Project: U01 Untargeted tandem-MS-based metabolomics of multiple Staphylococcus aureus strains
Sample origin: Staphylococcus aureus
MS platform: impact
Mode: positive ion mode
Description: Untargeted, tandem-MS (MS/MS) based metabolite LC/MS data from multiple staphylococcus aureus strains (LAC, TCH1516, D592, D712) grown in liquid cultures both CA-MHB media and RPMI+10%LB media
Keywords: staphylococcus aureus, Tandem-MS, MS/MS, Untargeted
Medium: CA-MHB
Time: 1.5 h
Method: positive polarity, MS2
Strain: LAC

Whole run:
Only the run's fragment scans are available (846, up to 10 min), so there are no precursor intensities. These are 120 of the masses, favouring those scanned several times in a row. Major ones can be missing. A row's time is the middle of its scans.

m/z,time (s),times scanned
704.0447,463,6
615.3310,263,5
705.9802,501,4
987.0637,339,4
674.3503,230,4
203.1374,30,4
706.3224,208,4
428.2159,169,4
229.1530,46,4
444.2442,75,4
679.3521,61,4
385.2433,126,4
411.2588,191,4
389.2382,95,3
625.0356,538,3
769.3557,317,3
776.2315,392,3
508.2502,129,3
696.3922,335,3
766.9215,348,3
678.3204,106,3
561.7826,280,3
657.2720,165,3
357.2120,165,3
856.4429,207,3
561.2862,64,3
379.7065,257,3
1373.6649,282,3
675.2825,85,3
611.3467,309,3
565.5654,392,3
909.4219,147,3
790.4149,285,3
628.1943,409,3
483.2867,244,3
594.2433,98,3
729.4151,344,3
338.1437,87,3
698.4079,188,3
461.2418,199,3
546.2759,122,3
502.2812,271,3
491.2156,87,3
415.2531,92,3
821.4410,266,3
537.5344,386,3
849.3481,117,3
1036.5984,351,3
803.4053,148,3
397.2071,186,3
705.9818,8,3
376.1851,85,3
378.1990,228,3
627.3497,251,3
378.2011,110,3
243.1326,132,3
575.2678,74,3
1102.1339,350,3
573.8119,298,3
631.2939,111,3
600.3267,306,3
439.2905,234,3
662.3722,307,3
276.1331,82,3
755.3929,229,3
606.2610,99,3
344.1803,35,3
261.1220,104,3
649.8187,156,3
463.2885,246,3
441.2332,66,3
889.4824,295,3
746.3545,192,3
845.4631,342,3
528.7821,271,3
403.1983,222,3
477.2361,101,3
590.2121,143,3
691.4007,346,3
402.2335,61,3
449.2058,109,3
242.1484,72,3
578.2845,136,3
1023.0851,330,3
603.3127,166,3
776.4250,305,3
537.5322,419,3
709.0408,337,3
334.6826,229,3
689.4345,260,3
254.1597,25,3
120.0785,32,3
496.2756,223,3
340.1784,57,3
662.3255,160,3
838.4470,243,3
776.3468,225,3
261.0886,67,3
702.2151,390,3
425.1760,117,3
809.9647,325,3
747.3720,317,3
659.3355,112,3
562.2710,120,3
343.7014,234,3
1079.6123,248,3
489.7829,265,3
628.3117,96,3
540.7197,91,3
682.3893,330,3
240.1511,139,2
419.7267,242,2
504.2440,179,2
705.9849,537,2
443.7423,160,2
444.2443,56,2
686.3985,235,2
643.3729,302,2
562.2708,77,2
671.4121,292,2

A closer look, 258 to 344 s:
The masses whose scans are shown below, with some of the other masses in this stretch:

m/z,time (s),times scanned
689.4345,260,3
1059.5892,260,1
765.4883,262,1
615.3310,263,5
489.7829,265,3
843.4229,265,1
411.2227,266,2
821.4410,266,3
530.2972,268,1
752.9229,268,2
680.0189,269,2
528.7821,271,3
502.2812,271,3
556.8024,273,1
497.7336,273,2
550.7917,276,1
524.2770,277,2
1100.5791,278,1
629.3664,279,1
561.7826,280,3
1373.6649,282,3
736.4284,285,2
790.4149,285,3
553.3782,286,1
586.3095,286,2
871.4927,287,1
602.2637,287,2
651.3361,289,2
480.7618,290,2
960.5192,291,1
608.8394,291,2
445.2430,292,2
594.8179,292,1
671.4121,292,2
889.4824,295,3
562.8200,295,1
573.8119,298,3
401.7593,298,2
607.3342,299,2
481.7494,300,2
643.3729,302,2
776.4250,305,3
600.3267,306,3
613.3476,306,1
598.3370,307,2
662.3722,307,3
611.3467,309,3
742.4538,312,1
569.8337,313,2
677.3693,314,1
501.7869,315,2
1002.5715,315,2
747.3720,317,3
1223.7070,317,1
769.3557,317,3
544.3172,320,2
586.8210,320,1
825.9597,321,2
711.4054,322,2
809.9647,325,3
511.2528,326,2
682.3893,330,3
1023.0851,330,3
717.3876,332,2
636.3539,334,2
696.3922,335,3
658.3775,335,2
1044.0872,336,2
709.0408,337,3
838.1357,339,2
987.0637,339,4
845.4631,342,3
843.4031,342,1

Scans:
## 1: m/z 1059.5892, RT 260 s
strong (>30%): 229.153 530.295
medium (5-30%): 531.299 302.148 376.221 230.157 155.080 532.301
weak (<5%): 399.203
Ion formula C54H79N10O12+; adduct and structure open.

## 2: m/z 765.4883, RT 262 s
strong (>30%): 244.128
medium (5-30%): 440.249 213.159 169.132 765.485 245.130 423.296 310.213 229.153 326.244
Ion C37H65N8O9+, likely [M+H]+ of C37H64N8O9; structure open. Confidence 0.75.
Peak assignments: 765.485: C37H65N8O9+ precursor | 213.159: C11H21N2O2+ | 169.132: C9H17N2O+

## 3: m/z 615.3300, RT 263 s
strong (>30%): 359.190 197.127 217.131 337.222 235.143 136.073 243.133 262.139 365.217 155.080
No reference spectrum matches. Formula: undetermined.

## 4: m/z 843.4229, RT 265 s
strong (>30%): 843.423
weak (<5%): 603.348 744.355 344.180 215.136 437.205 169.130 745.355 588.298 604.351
Ion C38H60N8NaO12+, likely [M+Na]+ of C38H60N8O12; structure open. This ion alone may not settle the call. Confidence 0.87.
Peak assignments: 843.423: C38H60N8NaO12+ precursor | 169.130: C7H18N2NaO+

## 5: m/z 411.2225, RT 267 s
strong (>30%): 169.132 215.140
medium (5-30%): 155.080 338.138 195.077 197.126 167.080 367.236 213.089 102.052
Likely Famitinib, CCN(CC)CCN1CCc2[nH]c(C=C3C(=O)Nc4ccc(F)cc43)c(C)c2C1=O (C23H27FN4O2, [M+H]+). This scan alone may not settle the call. Confidence 0.74.
Chance of each structure for C23H27FN4O2 [M+H]+: Famitinib, CCN(CC)CCN1CCc2[nH]c(C=C3C(=O)Nc4ccc(F)cc43)c(C)c2C1=O (0.74) | something else (0.26)
Peak assignments: 213.089: C14H13O2+ (loss of C9H15FN4) | 197.126: C10H17N2O2+ | 169.132: C9H17N2O+ | 167.080: C8H11N2O2+ | 155.080: C7H11N2O2+

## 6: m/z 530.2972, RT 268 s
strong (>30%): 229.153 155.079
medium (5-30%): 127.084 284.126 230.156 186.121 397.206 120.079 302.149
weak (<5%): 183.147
[M+H]+ of C27H39N5O6; a weak lead is CCC(C)C(NC(=O)C1CCCN1C(=O)C(Cc1ccccc1)NC(=O)C1CCCN1C(=O)CN)C(=O)O or something close to it. Confidence 0.52.
Chance of each structure for C27H39N5O6 [M+H]+: CCC(C)C(NC(=O)C1CCCN1C(=O)C(Cc1ccccc1)NC(=O)C1CCCN1C(=O)CN)C(=O)O (0.29) | CC(C)CC(NC(=O)C1CCCN1C(=O)C(Cc1ccccc1)NC(=O)C1CCCN1C(=O)CN)C(=O)O (0.17) | something else (0.54)
Peak assignments: 397.206: C18H29N4O6+ (loss of C9H11N) | 302.149: C16H20N3O3+ | 284.126: C17H18NO3+ | 229.153: C11H21N2O3+ | 186.121: C8H16N3O2+

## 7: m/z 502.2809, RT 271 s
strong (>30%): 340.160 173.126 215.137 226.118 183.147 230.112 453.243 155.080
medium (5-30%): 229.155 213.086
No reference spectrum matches. Formula: undetermined.

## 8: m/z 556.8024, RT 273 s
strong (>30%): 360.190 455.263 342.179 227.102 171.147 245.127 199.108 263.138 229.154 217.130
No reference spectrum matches. Formula: undetermined.

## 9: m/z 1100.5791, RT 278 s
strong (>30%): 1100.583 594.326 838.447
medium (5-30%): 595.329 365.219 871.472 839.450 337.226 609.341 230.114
Ion formula C55H78N11O13+; adduct and structure open.

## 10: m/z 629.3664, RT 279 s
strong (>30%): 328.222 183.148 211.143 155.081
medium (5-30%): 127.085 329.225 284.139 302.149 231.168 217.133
[M+H]+ of C32H48N6O7; a weak lead is CCC(C)C(NC(=O)C1CCCN1C(=O)C(Cc1ccccc1)NC(=O)C1CCCN1C(=O)CN)C(=O)NC(C(=O)O)C(C)C or something close to it. Confidence 0.52.
Chance of each structure for C32H48N6O7 [M+H]+: CCC(C)C(NC(=O)C1CCCN1C(=O)C(Cc1ccccc1)NC(=O)C1CCCN1C(=O)CN)C(=O)NC(C(=O)O)C(C)C (0.42) | CC(C)CC(NC(=O)C1CCCN1C(=O)C(Cc1ccccc1)NC(=O)C1CCCN1C(=O)CN)C(=O)NC(C(=O)O)C(C)C (in silico) (0.07) | something else (0.51)
Peak assignments: 328.222: C16H30N3O4+ | 302.149: C16H20N3O3+ | 284.139: C16H18N3O2+ | 231.168: C11H23N2O3+ | 217.133: C13H17N2O+ | 211.143: C11H19N2O2+ | 183.148: C10H19N2O+ | 155.081: C7H11N2O2+ | 127.085: C6H11N2O+

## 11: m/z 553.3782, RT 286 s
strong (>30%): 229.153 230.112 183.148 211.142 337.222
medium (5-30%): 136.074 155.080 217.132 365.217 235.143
Ion C28H50N5O6+, likely [M+H]+ of C28H49N5O6; structure open. The selected precursor is its M+1 isotope peak. Confidence 0.84.

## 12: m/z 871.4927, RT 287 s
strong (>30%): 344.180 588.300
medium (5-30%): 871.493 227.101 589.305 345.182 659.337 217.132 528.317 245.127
Ion C43H67N8O11+, likely [M+H]+ of C43H66N8O11; structure open. Confidence 0.76.
Peak assignments: 871.493: C43H67N8O11+ precursor | 245.127: C14H17N2O2+ | 217.132: C13H17N2O+

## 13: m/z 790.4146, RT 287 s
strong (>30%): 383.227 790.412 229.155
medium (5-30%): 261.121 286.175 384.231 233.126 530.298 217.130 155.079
Likely CCC(C)C(NC(=O)C1CCCN1C(=O)CNC(=O)C1CCCN1C(=O)C(Cc1ccccc1)NC(=O)C1CCCN1C(=O)C(N)Cc1ccc(O)cc1)C(=O)O or a close isomer (C41H55N7O9, [M+H]+). Confidence 0.71.
Peak assignments: 790.412: C41H56N7O9+ precursor | 261.121: C14H17N2O3+ | 233.126: C13H17N2O2+ | 229.155: C11H21N2O3+

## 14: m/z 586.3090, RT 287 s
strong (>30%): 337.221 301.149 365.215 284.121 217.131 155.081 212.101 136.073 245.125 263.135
Tentative composition C26H44N5O10+. This spectrum alone may not be enough to confirm it. Confidence 0.58.
Peak assignments: 284.121: C12H18N3O5+ | 212.101: C9H14N3O3+ | 155.081: C7H11N2O2+

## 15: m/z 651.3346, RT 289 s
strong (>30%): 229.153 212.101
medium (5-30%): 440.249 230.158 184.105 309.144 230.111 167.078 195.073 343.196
Ion C30H47N6O10+, likely [M+H]+ of C30H46N6O10; structure open. This scan alone may not settle the call. Confidence 0.88.
Peak assignments: 229.153: C11H21N2O3+ | 212.101: C9H14N3O3+

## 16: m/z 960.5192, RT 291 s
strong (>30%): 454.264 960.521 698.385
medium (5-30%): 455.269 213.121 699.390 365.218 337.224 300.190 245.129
Ion C49H70N9O11+, likely [M+H]+ of C49H69N9O11; structure open. Confidence 0.87.

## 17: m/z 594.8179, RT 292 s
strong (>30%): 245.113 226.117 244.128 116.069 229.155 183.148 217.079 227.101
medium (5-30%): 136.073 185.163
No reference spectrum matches. Formula: undetermined. By mass alone: 116.069 C5H10NO2+.

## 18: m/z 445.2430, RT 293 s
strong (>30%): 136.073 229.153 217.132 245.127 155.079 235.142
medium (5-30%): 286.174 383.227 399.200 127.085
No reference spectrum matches. Candidate ion formulas, none certain: C23H33N4O5+ 0.10. Precursor loses C2H6O to 399.200.

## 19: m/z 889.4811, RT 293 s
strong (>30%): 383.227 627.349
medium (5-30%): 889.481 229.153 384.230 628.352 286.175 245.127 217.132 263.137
[M+H]+ of C46H64N8O10; a weak lead is CCC(C)C(NC(=O)C1CCCN1C(=O)CNC(=O)C1CCCN1C(=O)C(Cc1ccccc1)NC(=O)C1CCCN1C(=O)C(Cc1ccc(O)cc1)NC(=O)C(N)C(C)C)C(=O)O or something close to it. Confidence 0.51. Class: Carboxylic acids and derivatives.
Chance of each structure for C46H64N8O10 [M+H]+: CCC(C)C(NC(=O)C1CCCN1C(=O)CNC(=O)C1CCCN1C(=O)C(Cc1ccccc1)NC(=O)C1CCCN1C(=O)C(Cc1ccc(O)cc1)NC(=O)C(N)C(C)C)C(=O)O (0.38) | something else (0.62)
Peak assignments: 889.481: C46H65N8O10+ precursor | 245.127: C14H17N2O2+ | 217.132: C13H17N2O+

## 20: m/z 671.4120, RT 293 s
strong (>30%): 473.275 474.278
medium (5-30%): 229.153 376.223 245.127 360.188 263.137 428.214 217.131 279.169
[M+H]+ of C35H54N6O7; a weak lead is CC(C)CC(NC(=O)C(Cc1ccccc1)NC(=O)C1CCCN1C(=O)C1CCCN1C(=O)C(NC(=O)C(N)C(C)C)C(C)C)C(=O)O or something close to it. Confidence 0.55.
Peak assignments: 473.275: C25H37N4O5+ (loss of C10H18N2O2) | 279.169: C15H23N2O3+ | 263.137: C14H19N2O3+ | 245.127: C14H17N2O2+ | 229.153: C11H21N2O3+

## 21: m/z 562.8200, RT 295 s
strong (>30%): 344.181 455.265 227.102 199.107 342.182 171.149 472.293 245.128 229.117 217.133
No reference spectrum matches. Formula: undetermined.

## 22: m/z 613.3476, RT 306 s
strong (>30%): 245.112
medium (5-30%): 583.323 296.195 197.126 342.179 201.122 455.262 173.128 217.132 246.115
Tentative composition C29H49N4O10+. Confidence 0.51.
Peak assignments: 455.262: C24H39O8+ (loss of C5H10N4O2) | 296.195: C15H26N3O3+ | 245.112: C10H17N2O5+ | 217.132: C13H17N2O+ | 201.122: C9H17N2O3+ | 197.126: C10H17N2O2+ | 173.128: C8H17N2O2+

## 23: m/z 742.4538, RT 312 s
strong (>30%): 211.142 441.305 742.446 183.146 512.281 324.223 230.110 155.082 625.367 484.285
[M+H]+ of C38H59N7O8; a weak lead is CCC(C)C(NC(=O)C(NC(=O)C1CCCN1C(=O)C(Cc1ccccc1)NC(=O)C1CCCN1C(=O)CN)C(C)CC)C(=O)NC(C(=O)O)C(C)C or something close to it. Confidence 0.52. Class: Polypeptides.
Chance of each structure for C38H59N7O8 [M+H]+: CCC(C)C(NC(=O)C(NC(=O)C1CCCN1C(=O)C(Cc1ccccc1)NC(=O)C1CCCN1C(=O)CN)C(C)CC)C(=O)NC(C(=O)O)C(C)C (0.42) | CCC(C)C(NC(=O)C1CCCN1C(=O)C(Cc1ccccc1)NC(=O)C1CCCN1C(=O)CN)C(=O)NC(CC(C)C)C(=O)NC(C(=O)O)C(C)C (0.12) | something else (0.46)
Peak assignments: 742.446: C38H60N7O8+ precursor | 324.223: C12H30N5O5+ | 211.142: C11H19N2O2+ | 155.082: C7H11N2O2+

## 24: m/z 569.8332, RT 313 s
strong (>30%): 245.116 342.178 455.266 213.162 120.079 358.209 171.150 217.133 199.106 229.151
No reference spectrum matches. Formula: undetermined. By mass alone: 171.150 C9H19N2O+.

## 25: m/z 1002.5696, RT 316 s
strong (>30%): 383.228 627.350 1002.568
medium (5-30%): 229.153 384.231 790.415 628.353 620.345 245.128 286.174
Ion C52H76N9O11+, likely [M+H]+ of C52H75N9O11; structure open. Confidence 0.88.
Peak assignments: 1002.568: C52H76N9O11+ precursor | 229.153: C11H21N2O3+

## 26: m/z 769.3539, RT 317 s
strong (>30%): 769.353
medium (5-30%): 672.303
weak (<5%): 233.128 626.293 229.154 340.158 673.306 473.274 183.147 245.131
Ion C39H50N6NaO9+, likely [M+Na]+ of C39H50N6O9; structure open. This ion alone may not settle the call. Confidence 0.89.

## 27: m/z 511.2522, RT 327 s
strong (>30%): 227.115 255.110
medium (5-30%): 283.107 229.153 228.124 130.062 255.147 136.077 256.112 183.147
Ion C27H35N4O6+, likely [M+H]+ of C27H34N4O6; structure open. This scan alone may not settle the call. Confidence 0.90.
Peak assignments: 283.107: C16H15N2O3+ | 255.147: C16H19N2O+ | 255.110: C15H15N2O2+ | 229.153: C11H21N2O3+ | 183.147: C10H19N2O+

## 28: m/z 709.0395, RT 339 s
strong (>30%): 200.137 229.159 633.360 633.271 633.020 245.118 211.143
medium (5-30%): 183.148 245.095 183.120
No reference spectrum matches. Formula: undetermined.

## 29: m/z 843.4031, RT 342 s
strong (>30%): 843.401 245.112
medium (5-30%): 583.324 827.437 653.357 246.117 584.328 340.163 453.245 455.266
Tentative composition C41H56N8NaO10+. This ion alone may not settle the call. Confidence 0.61.

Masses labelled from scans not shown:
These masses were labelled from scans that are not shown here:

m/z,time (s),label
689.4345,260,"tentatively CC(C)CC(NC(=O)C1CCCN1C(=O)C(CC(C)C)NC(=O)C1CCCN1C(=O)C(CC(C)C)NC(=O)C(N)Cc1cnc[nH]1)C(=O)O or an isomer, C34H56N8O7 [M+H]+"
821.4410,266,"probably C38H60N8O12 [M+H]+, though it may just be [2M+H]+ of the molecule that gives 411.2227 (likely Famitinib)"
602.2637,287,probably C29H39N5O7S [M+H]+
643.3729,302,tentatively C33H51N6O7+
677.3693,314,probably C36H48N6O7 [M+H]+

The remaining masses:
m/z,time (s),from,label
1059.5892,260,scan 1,probably C54H79N10O12+
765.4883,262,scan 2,probably C37H64N8O9 [M+H]+
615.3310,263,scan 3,no label
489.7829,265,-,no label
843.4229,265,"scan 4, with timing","probably C38H60N8O12 [M+Na]+, though it may just be [2M+Na]+ of the molecule that gives 411.2227 (likely Famitinib)"
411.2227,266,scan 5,"likely Famitinib, C23H27FN4O2 [M+H]+"
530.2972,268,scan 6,"tentatively CCC(C)C(NC(=O)C1CCCN1C(=O)C(Cc1ccccc1)NC(=O)C1CCCN1C(=O)CN)C(=O)O or an isomer, C27H39N5O6 [M+H]+"
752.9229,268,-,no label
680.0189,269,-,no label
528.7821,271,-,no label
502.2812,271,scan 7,no label
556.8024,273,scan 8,no label
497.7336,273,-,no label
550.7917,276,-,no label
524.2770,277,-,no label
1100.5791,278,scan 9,probably C55H78N11O13+
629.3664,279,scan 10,"tentatively CCC(C)C(NC(=O)C1CCCN1C(=O)C(Cc1ccccc1)NC(=O)C1CCCN1C(=O)CN)C(=O)NC(C(=O)O)C(C)C or an isomer, C32H48N6O7 [M+H]+"
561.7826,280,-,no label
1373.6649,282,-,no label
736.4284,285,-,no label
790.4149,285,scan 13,"likely CCC(C)C(NC(=O)C1CCCN1C(=O)CNC(=O)C1CCCN1C(=O)C(Cc1ccccc1)NC(=O)C1CCCN1C(=O)C(N)Cc1ccc(O)cc1)C(=O)O or an isomer, C41H55N7O9 [M+H]+"
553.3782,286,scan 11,perhaps an isotope peak of C28H50N5O6+
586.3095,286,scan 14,tentatively C26H44N5O10+
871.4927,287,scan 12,probably C43H66N8O11 [M+H]+
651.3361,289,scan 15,probably C30H46N6O10 [M+H]+
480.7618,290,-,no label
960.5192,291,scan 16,probably C49H69N9O11 [M+H]+
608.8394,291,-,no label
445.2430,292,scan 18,no label
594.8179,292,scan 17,no label
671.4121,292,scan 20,"tentatively CC(C)CC(NC(=O)C(Cc1ccccc1)NC(=O)C1CCCN1C(=O)C1CCCN1C(=O)C(NC(=O)C(N)C(C)C)C(C)C)C(=O)O or an isomer, C35H54N6O7 [M+H]+"
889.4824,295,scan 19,"tentatively CCC(C)C(NC(=O)C1CCCN1C(=O)CNC(=O)C1CCCN1C(=O)C(Cc1ccccc1)NC(=O)C1CCCN1C(=O)C(Cc1ccc(O)cc1)NC(=O)C(N)C(C)C)C(=O)O or an isomer, C46H64N8O10 [M+H]+"
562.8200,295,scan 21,no label
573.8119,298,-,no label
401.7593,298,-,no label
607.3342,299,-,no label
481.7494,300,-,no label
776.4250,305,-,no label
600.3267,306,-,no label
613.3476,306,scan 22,tentatively C29H49N4O10+
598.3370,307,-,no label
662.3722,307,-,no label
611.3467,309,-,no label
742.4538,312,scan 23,"tentatively CCC(C)C(NC(=O)C(NC(=O)C1CCCN1C(=O)C(Cc1ccccc1)NC(=O)C1CCCN1C(=O)CN)C(C)CC)C(=O)NC(C(=O)O)C(C)C or an isomer, C38H59N7O8 [M+H]+"
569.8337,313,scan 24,no label
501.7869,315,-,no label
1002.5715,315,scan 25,probably C52H75N9O11 [M+H]+
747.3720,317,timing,probably [M+H]+ of the molecule that gives 769.3557 (C39H50N6O9)
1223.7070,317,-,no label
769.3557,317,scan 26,probably C39H50N6O9 [M+Na]+
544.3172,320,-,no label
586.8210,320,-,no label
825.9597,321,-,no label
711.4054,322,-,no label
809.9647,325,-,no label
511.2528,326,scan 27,probably C27H34N4O6 [M+H]+
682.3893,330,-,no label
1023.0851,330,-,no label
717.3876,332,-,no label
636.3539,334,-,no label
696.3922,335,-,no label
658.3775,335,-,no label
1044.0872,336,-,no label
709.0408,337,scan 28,no label
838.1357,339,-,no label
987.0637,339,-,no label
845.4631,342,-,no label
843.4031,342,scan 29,tentatively C41H56N8NaO10+

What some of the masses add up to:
- At 317 s, 2 masses probably come from one molecule, C39H50N6O9: 769.3557 [M+Na]+ and 747.3720 [M+H]+.